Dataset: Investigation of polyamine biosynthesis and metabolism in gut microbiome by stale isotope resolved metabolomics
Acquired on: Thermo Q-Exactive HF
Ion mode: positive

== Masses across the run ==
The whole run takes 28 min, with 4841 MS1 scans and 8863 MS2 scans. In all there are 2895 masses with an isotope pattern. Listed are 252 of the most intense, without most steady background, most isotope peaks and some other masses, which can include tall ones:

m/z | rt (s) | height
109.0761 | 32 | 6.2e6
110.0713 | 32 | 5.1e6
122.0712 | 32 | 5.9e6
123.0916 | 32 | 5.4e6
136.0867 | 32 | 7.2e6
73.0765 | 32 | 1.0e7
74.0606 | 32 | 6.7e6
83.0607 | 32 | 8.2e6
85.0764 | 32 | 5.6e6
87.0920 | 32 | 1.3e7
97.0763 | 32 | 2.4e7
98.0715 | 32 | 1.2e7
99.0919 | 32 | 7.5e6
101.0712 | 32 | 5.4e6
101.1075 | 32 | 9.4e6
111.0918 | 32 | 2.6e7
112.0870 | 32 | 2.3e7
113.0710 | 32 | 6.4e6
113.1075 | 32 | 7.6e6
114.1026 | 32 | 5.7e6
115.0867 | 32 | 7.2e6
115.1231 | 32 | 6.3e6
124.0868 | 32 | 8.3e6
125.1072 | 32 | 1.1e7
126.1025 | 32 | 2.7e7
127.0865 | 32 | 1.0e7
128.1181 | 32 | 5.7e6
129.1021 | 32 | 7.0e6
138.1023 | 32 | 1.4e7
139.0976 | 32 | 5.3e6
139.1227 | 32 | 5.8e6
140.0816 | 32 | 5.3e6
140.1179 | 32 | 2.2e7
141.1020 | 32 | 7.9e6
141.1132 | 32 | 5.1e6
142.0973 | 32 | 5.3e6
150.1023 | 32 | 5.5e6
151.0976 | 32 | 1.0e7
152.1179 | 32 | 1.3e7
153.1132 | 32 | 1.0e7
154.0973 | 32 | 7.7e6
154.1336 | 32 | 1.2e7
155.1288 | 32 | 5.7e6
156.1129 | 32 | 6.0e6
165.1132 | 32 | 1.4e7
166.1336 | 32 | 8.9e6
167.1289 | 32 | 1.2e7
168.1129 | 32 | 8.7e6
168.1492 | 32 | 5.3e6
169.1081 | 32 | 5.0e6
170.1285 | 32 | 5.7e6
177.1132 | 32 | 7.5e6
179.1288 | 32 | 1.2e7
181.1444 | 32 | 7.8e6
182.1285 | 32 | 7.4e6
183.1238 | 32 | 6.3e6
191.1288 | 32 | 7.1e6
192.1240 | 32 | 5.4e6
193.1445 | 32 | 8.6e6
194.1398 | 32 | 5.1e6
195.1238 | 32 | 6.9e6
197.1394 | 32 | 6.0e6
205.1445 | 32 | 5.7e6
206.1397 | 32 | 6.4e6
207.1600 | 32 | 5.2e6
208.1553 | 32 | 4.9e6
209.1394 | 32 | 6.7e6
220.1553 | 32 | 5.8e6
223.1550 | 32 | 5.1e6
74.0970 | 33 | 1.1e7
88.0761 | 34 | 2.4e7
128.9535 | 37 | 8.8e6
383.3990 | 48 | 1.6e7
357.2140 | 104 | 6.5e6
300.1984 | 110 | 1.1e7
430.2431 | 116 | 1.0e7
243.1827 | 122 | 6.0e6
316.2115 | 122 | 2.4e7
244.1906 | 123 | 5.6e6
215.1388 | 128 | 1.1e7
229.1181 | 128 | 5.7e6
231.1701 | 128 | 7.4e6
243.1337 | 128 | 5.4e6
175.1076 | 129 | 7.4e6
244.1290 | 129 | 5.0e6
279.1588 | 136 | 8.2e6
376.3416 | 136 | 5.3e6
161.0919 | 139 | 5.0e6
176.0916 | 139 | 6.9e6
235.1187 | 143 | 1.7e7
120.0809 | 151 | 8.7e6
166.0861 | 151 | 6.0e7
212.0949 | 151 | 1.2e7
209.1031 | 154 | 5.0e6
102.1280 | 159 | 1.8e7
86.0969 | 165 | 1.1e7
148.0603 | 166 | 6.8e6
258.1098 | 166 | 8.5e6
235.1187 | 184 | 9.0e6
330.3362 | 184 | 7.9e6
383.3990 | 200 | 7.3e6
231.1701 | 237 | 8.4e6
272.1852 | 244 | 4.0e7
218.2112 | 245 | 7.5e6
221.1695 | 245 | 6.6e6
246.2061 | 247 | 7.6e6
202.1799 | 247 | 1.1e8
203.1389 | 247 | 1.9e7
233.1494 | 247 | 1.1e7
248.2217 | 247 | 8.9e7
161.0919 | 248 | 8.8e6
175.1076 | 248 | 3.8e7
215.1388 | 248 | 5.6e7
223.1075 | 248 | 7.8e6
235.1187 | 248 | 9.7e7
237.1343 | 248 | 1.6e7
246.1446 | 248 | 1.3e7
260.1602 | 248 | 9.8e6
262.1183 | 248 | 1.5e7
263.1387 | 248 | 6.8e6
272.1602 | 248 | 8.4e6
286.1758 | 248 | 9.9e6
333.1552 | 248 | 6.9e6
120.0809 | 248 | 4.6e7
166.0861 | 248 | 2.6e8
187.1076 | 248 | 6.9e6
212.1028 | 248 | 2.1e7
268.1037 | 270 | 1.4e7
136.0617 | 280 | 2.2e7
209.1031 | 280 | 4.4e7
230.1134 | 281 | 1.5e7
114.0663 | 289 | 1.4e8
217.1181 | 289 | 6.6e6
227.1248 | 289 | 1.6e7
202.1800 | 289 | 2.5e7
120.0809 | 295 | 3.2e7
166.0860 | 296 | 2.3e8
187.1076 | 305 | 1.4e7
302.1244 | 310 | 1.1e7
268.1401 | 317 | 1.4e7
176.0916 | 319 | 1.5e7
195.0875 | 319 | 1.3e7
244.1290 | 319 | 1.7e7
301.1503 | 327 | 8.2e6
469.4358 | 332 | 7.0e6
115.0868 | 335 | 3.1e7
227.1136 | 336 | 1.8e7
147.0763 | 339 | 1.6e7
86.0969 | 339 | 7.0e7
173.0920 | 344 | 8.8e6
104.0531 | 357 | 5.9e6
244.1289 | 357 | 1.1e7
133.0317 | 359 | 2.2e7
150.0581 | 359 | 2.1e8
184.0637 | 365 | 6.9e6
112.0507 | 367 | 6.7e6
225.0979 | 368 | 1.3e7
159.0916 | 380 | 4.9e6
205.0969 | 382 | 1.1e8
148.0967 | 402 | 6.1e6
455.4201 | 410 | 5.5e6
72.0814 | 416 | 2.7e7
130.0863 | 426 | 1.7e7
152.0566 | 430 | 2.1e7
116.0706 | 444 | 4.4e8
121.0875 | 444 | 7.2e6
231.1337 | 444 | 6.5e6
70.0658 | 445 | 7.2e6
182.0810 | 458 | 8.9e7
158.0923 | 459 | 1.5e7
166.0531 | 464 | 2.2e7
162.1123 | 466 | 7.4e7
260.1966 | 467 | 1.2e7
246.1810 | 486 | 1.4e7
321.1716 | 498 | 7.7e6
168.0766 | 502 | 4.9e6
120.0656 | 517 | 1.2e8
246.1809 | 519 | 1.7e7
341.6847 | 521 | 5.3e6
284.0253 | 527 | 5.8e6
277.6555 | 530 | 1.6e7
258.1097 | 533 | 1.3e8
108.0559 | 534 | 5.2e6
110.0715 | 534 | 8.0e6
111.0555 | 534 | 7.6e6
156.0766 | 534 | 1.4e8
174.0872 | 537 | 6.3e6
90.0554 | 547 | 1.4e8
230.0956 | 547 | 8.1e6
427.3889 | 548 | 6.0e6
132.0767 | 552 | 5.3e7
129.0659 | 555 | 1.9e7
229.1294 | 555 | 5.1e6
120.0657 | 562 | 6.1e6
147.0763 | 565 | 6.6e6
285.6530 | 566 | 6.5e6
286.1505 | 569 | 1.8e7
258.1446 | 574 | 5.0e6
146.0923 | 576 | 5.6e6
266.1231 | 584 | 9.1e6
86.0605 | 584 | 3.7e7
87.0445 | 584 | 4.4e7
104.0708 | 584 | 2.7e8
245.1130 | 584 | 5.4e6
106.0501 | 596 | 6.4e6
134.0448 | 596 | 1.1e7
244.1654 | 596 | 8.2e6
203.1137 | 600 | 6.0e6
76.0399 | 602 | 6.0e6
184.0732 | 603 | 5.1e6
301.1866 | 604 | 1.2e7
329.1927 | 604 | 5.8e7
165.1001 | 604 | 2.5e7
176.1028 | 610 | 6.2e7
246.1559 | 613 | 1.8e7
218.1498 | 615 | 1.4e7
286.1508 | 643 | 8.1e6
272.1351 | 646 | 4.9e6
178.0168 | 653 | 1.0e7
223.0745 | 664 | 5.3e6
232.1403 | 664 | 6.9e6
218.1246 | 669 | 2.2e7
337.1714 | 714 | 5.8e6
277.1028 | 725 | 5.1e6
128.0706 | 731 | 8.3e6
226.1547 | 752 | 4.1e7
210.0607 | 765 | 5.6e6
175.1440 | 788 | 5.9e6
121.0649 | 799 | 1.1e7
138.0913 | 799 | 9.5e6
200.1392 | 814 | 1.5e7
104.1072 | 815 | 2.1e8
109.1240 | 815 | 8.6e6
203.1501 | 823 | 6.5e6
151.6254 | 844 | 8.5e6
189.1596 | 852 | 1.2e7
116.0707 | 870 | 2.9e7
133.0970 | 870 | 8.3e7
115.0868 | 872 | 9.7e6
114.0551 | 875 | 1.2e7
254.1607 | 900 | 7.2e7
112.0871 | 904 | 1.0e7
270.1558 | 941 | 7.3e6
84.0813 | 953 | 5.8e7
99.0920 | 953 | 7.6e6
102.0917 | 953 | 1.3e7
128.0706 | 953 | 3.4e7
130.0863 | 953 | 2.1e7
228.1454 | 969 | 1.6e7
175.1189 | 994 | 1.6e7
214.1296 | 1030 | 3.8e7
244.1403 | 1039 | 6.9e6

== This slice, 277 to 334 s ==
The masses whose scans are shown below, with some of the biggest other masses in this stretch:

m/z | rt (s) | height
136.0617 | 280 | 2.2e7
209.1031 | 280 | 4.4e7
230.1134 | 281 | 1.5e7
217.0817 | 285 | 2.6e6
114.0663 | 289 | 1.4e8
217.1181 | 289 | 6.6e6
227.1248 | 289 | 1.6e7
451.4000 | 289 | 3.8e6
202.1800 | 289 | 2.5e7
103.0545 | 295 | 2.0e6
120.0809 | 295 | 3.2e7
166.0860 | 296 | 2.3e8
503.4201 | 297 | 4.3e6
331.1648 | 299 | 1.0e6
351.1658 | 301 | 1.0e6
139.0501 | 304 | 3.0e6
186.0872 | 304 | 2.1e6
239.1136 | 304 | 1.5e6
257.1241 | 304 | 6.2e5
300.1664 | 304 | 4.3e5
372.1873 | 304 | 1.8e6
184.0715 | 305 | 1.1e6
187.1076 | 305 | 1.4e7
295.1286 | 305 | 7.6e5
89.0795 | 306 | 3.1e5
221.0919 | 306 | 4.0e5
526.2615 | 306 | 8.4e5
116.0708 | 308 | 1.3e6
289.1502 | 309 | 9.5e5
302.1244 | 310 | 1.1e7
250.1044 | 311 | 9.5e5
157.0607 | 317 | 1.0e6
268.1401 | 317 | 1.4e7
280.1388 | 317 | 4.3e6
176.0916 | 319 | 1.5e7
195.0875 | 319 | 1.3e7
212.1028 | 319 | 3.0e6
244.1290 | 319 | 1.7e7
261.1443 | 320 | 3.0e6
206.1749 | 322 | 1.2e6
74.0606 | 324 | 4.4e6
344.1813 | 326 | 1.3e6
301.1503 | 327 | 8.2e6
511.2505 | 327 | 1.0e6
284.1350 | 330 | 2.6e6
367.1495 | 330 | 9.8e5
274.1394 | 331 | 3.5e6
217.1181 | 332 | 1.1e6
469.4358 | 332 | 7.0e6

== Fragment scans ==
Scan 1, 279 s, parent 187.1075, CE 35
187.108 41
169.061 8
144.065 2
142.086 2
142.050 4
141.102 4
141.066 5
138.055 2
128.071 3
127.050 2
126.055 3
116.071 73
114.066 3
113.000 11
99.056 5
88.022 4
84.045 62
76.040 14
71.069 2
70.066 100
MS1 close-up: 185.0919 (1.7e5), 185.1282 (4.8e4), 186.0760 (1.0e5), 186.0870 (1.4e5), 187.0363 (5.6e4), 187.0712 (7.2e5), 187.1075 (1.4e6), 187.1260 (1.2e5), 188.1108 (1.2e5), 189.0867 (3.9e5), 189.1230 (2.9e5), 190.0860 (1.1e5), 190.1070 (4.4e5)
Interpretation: Composition C8H15N2O3+; not identified further. Possibly formed in the source. (p = 1.00).
Peak assignments:
  70.066 C4H8N+
  76.040 C2H6NO2+
  84.045 C4H6NO+
  99.056 C4H7N2O+
  116.071 C5H10NO2+
  141.066 C6H9N2O2+
  141.102 C7H13N2O+
  187.108 C8H15N2O3+ precursor

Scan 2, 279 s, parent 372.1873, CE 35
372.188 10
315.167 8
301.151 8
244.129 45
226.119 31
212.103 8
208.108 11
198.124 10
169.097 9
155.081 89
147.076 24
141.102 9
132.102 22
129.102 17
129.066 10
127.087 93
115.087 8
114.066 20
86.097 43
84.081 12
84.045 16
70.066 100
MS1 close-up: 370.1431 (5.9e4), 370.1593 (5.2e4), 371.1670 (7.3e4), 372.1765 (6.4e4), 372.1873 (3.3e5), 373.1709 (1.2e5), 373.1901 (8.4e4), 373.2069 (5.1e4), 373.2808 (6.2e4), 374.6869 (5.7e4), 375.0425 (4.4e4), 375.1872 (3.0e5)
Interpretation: C15H26N5O6+; most likely C15H25N5O6 as [M+H]+. No structure assigned. (p = 0.97).
Candidates for C15H25N5O6 [M+H]+, with the chance of each:
  CC(NC(=O)CNC(=O)C(C)NC(=O)C1CCCN1C(=O)CN)C(=O)O, p=0.47
  none of these, p=0.53
Peak assignments:
  70.066 C4H8N+
  84.045 C4H6NO+
  84.081 C5H10N+
  86.097 C5H12N+
  114.066 C4H8N3O+
  115.087 C5H11N2O+
  127.087 C6H11N2O+
  129.066 C5H9N2O2+
  129.102 C6H13N2O+
  132.102 C6H14NO2+
  141.102 C7H13N2O+
  147.076 C5H11N2O3+
  155.081 C7H11N2O2+
  169.097 C8H13N2O2+
  198.124 C9H16N3O2+
  208.108 C10H14N3O2+
  212.103 C9H14N3O3+
  226.119 C10H16N3O3+
  244.129 C10H18N3O4+
  301.151 C12H21N4O5+
  315.167 C13H23N4O5+
  372.188 C15H26N5O6+ precursor

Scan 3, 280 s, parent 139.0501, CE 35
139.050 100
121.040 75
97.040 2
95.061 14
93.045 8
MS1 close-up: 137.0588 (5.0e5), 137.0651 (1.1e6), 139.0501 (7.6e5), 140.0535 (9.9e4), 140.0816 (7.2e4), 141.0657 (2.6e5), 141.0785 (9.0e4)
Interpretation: C6H6N2O2, seen as [M+H]+. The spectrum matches Urocanic acid, O=C(O)C=Cc1c[nH]cn1 (MSI level 2).
Peak assignments:
  93.045 C5H5N2+
  95.061 C5H7N2+
  97.040 C4H5N2O+
  121.040 C6H5N2O+
  139.050 C6H7N2O2+ precursor

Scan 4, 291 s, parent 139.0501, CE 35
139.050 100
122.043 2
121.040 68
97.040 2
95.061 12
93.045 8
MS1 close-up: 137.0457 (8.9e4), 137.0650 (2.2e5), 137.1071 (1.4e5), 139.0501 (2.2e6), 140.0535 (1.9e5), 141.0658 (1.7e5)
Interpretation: Neutral formula C6H6N2O2 ([M+H]+); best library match Urocanic acid, SMILES O=C(O)C=Cc1c[nH]cn1.
Peak assignments:
  93.045 C5H5N2+
  95.061 C5H7N2+
  97.040 C4H5N2O+
  121.040 C6H5N2O+
  139.050 C6H7N2O2+ precursor

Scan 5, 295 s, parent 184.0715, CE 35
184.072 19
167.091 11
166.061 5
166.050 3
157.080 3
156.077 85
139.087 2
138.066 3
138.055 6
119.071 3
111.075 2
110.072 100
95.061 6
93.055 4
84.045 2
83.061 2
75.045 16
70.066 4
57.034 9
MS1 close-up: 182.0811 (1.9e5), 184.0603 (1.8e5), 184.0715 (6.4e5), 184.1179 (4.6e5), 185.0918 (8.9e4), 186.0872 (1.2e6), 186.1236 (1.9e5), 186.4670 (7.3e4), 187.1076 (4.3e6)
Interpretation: Composition C7H10N3O3+; not identified further. (p = 1.00).
Peak assignments:
  57.034 C3H5O+
  70.066 C4H8N+
  75.045 C3H7O2+
  95.061 C5H7N2+
  110.072 C5H8N3+
  156.077 C6H10N3O2+
  166.061 C7H8N3O2+
  184.072 C7H10N3O3+ precursor

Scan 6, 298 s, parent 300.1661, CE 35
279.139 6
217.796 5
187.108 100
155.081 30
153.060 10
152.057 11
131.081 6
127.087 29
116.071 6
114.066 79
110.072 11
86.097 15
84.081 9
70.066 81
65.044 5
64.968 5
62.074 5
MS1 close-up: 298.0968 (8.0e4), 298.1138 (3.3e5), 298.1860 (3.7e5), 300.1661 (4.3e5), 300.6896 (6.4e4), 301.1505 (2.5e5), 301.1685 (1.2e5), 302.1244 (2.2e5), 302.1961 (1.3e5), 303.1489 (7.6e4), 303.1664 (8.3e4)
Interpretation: Best ion formula, uncertain: C12H22N5O4+. (p = 0.79).
Peak assignments:
  70.066 C4H8N+
  84.081 C5H10N+
  86.097 C5H12N+
  110.072 C5H8N3+
  114.066 C4H8N3O+
  127.087 C6H11N2O+
  131.081 C5H11N2O2+
  152.057 C5H6N5O+
  155.081 C7H11N2O2+
  187.108 C8H15N2O3+

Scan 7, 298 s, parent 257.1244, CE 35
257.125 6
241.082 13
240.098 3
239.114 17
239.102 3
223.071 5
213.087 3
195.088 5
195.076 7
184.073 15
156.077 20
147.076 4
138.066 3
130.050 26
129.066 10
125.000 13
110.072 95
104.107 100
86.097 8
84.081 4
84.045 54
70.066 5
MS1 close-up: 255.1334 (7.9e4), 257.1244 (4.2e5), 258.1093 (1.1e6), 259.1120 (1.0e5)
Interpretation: C10H17N4O4+; most likely C10H16N4O4 as [M+H]+. No structure assigned. (p = 0.89).
Candidates for C10H16N4O4 [M+H]+, with the chance of each:
  Histidylthreonine, CC(O)C(NC(=O)C(N)Cc1c[nH]cn1)C(=O)O, p=0.44
  none of these, p=0.56
Peak assignments:
  70.066 C4H8N+
  84.045 C4H6NO+
  86.097 C5H12N+
  104.107 C5H14NO+
  110.072 C5H8N3+
  129.066 C5H9N2O2+
  130.050 C5H8NO3+
  147.076 C5H11N2O3+
  156.077 C6H10N3O2+
  195.076 C9H11N2O3+
  195.088 C8H11N4O2+
  239.114 C10H15N4O3+
  257.125 C10H17N4O4+ precursor

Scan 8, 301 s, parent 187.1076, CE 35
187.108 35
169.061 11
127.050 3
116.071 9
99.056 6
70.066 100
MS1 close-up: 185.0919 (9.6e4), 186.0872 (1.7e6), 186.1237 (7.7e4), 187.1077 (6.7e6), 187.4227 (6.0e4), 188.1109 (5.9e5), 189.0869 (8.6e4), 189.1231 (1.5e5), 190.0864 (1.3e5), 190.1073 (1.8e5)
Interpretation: Composition C8H15N2O3+; not identified further. Possibly formed in the source. (p = 1.00).
Peak assignments:
  70.066 C4H8N+
  99.056 C4H7N2O+
  116.071 C5H10NO2+
  187.108 C8H15N2O3+ precursor

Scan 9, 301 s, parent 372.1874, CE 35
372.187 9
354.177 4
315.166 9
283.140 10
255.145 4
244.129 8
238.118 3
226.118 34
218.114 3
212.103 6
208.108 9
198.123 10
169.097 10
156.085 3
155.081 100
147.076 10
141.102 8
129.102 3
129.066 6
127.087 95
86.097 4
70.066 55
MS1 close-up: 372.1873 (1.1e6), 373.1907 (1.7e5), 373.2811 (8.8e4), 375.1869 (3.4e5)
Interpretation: C15H26N5O6+; most likely C15H25N5O6 as [M+H]+. No structure assigned. (p = 1.00).
Candidates for C15H25N5O6 [M+H]+, with the chance of each:
  CC(NC(=O)CNC(=O)C(C)NC(=O)C1CCCN1C(=O)CN)C(=O)O, p=0.47
  none of these, p=0.53
Peak assignments:
  70.066 C4H8N+
  127.087 C6H11N2O+
  129.066 C5H9N2O2+
  141.102 C7H13N2O+
  147.076 C5H11N2O3+
  155.081 C7H11N2O2+
  169.097 C8H13N2O2+
  198.123 C9H16N3O2+
  208.108 C10H14N3O2+
  212.103 C9H14N3O3+
  226.118 C10H16N3O3+
  244.129 C10H18N3O4+
  283.140 C12H19N4O4+
  372.187 C15H26N5O6+ precursor

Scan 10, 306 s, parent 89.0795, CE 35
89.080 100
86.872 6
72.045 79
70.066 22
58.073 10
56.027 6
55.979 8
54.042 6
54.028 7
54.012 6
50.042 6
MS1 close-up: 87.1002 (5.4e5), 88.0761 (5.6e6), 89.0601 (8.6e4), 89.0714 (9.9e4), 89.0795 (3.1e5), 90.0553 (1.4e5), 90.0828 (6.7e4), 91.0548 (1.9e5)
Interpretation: Unknown.

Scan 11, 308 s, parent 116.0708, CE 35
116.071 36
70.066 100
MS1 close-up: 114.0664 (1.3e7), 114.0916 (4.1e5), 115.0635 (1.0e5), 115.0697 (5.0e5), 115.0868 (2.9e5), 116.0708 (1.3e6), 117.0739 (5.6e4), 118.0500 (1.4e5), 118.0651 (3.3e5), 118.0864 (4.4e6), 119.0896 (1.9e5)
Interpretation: Composition C5H10NO2+; not identified further. (p = 1.00). Class: Carboxylic acids and derivatives. Possibly formed in the source.
Peak assignments:
  70.066 C4H8N+
  116.071 C5H10NO2+ precursor

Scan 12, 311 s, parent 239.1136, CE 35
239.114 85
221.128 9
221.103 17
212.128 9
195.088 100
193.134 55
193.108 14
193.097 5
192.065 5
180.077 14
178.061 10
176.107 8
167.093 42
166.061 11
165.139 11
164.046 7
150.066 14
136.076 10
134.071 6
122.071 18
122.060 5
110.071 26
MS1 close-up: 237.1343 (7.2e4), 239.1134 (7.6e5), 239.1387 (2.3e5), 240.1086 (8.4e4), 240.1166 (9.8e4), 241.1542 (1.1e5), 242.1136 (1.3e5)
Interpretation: Composition C10H15N4O3+; not identified further. (p = 0.98).
Peak assignments:
  110.071 C5H8N3+
  122.060 C7H8NO+
  122.071 C6H8N3+
  134.071 C7H8N3+
  136.076 C8H10NO+
  150.066 C7H8N3O+
  164.046 C7H6N3O2+
  166.061 C7H8N3O2+
  167.093 C7H11N4O+
  178.061 C8H8N3O2+
  180.077 C8H10N3O2+
  193.108 C9H13N4O+
  195.088 C8H11N4O2+
  239.114 C10H15N4O3+ precursor

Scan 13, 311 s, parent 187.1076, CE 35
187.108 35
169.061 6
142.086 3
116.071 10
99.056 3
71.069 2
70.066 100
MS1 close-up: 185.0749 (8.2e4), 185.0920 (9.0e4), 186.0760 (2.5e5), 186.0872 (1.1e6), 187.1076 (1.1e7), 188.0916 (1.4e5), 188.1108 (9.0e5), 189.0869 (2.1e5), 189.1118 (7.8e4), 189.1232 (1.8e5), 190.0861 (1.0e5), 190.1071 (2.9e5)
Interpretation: Composition C8H15N2O3+; not identified further. Possibly formed in the source. (p = 1.00).
Peak assignments:
  70.066 C4H8N+
  116.071 C5H10NO2+
  187.108 C8H15N2O3+ precursor

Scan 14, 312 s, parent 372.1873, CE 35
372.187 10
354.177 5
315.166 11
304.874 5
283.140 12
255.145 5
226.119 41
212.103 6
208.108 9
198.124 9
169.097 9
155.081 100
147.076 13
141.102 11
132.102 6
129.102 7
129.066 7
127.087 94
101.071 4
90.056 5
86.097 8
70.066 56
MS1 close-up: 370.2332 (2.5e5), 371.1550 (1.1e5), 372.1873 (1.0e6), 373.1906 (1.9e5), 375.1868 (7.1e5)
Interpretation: C15H26N5O6+; most likely C15H25N5O6 as [M+H]+. No structure assigned. (p = 0.99).
Candidates for C15H25N5O6 [M+H]+, with the chance of each:
  CC(NC(=O)CNC(=O)C(C)NC(=O)C1CCCN1C(=O)CN)C(=O)O, p=0.47
  none of these, p=0.53
Peak assignments:
  70.066 C4H8N+
  86.097 C5H12N+
  90.056 C3H8NO2+
  101.071 C4H9N2O+
  127.087 C6H11N2O+
  129.066 C5H9N2O2+
  129.102 C6H13N2O+
  132.102 C6H14NO2+
  141.102 C7H13N2O+
  147.076 C5H11N2O3+
  155.081 C7H11N2O2+
  169.097 C8H13N2O2+
  198.124 C9H16N3O2+
  208.108 C10H14N3O2+
  212.103 C9H14N3O3+
  226.119 C10H16N3O3+
  255.145 C11H19N4O3+
  283.140 C12H19N4O4+
  354.177 C15H24N5O5+
  372.187 C15H26N5O6+ precursor

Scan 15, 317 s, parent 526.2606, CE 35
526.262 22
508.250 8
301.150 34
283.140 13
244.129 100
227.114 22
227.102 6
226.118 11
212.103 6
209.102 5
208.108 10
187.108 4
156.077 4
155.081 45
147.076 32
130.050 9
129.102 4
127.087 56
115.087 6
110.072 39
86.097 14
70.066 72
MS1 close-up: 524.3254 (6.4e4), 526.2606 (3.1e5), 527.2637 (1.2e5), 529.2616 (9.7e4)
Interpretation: C22H36N7O8+; most likely C22H35N7O8 as [M+H]+. No structure assigned. (p = 0.99).
Peak assignments:
  70.066 C4H8N+
  86.097 C5H12N+
  110.072 C5H8N3+
  115.087 C5H11N2O+
  127.087 C6H11N2O+
  130.050 C5H8NO3+
  147.076 C5H11N2O3+
  155.081 C7H11N2O2+
  156.077 C6H10N3O2+
  187.108 C8H15N2O3+
  208.108 C10H14N3O2+
  209.102 C8H17O6+
  212.103 C9H14N3O3+
  226.118 C10H16N3O3+
  227.102 C10H15N2O4+
  244.129 C10H18N3O4+
  526.262 C22H36N7O8+ precursor

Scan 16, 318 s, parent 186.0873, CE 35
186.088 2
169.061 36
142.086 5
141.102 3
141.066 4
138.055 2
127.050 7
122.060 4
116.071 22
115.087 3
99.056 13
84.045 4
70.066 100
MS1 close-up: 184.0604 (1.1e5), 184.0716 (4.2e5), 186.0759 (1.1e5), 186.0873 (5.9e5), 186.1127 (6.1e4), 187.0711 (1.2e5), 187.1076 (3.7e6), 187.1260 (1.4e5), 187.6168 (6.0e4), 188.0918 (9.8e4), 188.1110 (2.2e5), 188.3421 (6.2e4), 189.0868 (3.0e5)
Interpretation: C7H12N3O3+; most likely C7H11N3O3 as [M+H]+. No structure assigned. (p = 0.70).
Peak assignments:
  70.066 C4H8N+
  99.056 C4H7N2O+
  116.071 C5H10NO2+
  127.050 C5H7N2O2+
  169.061 C7H9N2O3+
  186.088 C7H12N3O3+ precursor

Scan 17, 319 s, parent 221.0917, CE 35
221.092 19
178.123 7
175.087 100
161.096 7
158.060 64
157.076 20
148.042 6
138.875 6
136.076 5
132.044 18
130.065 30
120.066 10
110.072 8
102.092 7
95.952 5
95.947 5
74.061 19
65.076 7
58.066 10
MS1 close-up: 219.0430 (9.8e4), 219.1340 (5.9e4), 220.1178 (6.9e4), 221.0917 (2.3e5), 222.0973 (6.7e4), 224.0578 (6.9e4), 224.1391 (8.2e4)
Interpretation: [M+H]+ of C11H12N2O3; best candidate, uncertain: Oxindolylalanine, NC(CC1C(=O)Nc2ccccc21)C(=O)O. (p = 0.61).
Candidates for C11H12N2O3 [M+H]+, with the chance of each:
  Oxindolylalanine, NC(CC1C(=O)Nc2ccccc21)C(=O)O, p=0.61
  O=C(O)C1CC2c3ccccc3NOC2N1, p=0.04
  2-(3-amino-2-oxo-3,4-dihydro-1H-quinolin-4-yl)acetic acid, NC1C(=O)Nc2ccccc2C1CC(=O)O, p=0.04
  O=C(O)C1CC2(O)c3ccccc3NC2N1, p=0.03
  none of these, p=0.28
Peak assignments:
  58.066 C3H8N+
  74.061 C3H8NO+
  130.065 C9H8N+
  132.044 C8H6NO+
  136.076 C8H10NO+
  157.076 C10H9N2+
  158.060 C10H8NO+
  175.087 C10H11N2O+
  221.092 C11H13N2O3+ precursor

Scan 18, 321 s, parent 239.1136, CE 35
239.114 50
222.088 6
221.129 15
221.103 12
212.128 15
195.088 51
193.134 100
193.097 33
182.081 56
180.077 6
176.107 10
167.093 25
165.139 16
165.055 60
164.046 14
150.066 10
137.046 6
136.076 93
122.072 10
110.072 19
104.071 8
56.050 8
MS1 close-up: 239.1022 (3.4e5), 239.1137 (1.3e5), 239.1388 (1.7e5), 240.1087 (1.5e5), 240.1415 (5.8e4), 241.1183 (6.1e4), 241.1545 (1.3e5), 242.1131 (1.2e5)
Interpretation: Best ion formula, uncertain: C10H15N4O3+. (p = 0.86) The spectrum may be mixed.
Peak assignments:
  56.050 C3H6N+
  104.071 C4H10NO2+
  110.072 C5H8N3+
  122.072 C6H8N3+
  136.076 C8H10NO+
  137.046 C5H5N4O+
  150.066 C7H8N3O+
  164.046 C7H6N3O2+
  167.093 C7H11N4O+
  180.077 C8H10N3O2+
  182.081 C9H12NO3+
  195.088 C8H11N4O2+
  221.103 C10H13N4O2+
  222.088 C10H12N3O3+
  239.114 C10H15N4O3+ precursor

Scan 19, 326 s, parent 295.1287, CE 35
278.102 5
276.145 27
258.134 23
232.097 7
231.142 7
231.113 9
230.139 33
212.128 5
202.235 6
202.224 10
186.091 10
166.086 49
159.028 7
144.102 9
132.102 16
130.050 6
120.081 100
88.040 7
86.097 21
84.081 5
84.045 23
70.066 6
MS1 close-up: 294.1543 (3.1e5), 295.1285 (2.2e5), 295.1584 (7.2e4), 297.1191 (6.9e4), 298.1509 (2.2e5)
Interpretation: [M+H]+ of C14H18N2O5; best candidate, uncertain: Glutamylphenylalanine, NC(CCC(=O)NC(Cc1ccccc1)C(=O)O)C(=O)O. (p = 0.58).
Candidates for C14H18N2O5 [M+H]+, with the chance of each:
  Glutamylphenylalanine, NC(CCC(=O)NC(Cc1ccccc1)C(=O)O)C(=O)O, p=0.58
  none of these, p=0.42
Peak assignments:
  70.066 C4H8N+
  84.045 C4H6NO+
  84.081 C5H10N+
  86.097 C5H12N+
  88.040 C3H6NO2+
  120.081 C8H10N+
  130.050 C5H8NO3+
  132.102 C6H14NO2+
  144.102 C7H14NO2+
  166.086 C9H12NO2+
  186.091 C12H12NO+
  212.128 C11H18NO3+
  231.113 C13H15N2O2+
  232.097 C13H14NO3+

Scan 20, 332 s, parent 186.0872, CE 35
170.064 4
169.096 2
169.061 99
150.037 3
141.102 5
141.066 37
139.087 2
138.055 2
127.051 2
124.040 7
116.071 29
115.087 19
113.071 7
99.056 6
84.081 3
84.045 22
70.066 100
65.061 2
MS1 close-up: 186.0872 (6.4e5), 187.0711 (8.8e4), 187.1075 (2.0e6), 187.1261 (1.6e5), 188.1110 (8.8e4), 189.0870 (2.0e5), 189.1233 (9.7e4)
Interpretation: Composition C7H12N3O3+; not identified further. (p = 1.00).
Peak assignments:
  70.066 C4H8N+
  84.045 C4H6NO+
  99.056 C4H7N2O+
  113.071 C5H9N2O+
  115.087 C5H11N2O+
  116.071 C5H10NO2+
  124.040 C6H6NO2+
  141.066 C6H9N2O2+
  169.061 C7H9N2O3+

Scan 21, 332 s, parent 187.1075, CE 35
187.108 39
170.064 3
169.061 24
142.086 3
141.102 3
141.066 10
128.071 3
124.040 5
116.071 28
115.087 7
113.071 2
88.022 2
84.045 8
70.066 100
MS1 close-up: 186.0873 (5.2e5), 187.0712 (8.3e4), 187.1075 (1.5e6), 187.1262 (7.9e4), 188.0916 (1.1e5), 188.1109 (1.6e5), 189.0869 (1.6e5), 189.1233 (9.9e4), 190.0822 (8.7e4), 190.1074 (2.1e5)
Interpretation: Composition C8H15N2O3+; not identified further. Possibly formed in the source. (p = 1.00).
Peak assignments:
  70.066 C4H8N+
  84.045 C4H6NO+
  115.087 C5H11N2O+
  116.071 C5H10NO2+
  124.040 C6H6NO2+
  141.066 C6H9N2O2+
  187.108 C8H15N2O3+ precursor

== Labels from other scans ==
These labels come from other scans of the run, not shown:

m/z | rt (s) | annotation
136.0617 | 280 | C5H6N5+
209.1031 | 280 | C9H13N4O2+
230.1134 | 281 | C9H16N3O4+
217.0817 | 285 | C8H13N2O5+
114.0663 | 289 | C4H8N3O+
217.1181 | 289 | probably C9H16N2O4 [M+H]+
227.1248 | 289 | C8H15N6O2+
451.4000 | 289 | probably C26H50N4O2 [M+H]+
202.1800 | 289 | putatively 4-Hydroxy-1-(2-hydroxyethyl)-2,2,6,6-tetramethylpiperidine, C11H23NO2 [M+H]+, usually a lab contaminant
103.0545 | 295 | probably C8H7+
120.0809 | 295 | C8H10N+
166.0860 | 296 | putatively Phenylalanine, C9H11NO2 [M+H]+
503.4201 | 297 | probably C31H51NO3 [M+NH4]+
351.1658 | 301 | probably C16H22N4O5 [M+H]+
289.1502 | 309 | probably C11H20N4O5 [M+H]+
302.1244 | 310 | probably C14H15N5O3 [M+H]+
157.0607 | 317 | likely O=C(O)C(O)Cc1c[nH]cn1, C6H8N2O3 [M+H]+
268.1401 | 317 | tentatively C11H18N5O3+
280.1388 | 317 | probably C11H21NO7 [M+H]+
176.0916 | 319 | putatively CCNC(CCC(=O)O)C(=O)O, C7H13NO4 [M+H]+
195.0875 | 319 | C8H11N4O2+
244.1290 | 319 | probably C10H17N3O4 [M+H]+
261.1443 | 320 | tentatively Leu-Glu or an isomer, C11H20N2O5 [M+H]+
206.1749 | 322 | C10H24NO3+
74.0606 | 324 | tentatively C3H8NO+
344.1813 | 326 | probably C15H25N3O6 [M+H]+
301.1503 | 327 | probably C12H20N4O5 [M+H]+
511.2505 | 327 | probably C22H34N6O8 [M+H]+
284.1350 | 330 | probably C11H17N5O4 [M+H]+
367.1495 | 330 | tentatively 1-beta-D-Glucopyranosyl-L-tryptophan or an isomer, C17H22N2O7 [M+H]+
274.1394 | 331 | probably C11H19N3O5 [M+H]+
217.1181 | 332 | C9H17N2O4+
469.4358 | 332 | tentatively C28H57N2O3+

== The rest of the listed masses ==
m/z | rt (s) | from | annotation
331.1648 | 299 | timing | probably [2M+H]+ of the molecule that gives 166.0860 (putatively Phenylalanine)
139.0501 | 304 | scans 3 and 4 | putatively Urocanic acid, C6H6N2O2 [M+H]+
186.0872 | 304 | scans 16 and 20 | probably C7H11N3O3 [M+H]+
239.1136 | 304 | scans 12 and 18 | C10H15N4O3+
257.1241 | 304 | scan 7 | probably C10H16N4O4 [M+H]+
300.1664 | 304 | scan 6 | tentatively C12H22N5O4+
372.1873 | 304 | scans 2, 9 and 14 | probably C15H25N5O6 [M+H]+
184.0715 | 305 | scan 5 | C7H10N3O3+
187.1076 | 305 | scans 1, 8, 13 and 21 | C8H15N2O3+
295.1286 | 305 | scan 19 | tentatively Glutamylphenylalanine, C14H18N2O5 [M+H]+
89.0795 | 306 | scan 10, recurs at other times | no label (perhaps background, or a peak's tail)
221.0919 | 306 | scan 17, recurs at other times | tentatively Oxindolylalanine, C11H12N2O3 [M+H]+ (perhaps background, or a peak's tail)
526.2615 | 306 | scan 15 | probably C22H35N7O8 [M+H]+
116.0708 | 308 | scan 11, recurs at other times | C5H10NO2+ (perhaps background, or a peak's tail)
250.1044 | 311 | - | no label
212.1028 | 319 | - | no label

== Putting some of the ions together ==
- At 296 s, 2 masses probably come from one molecule, putatively Phenylalanine (C9H11NO2): 166.0860 [M+H]+ and 331.1648 [2M+H]+.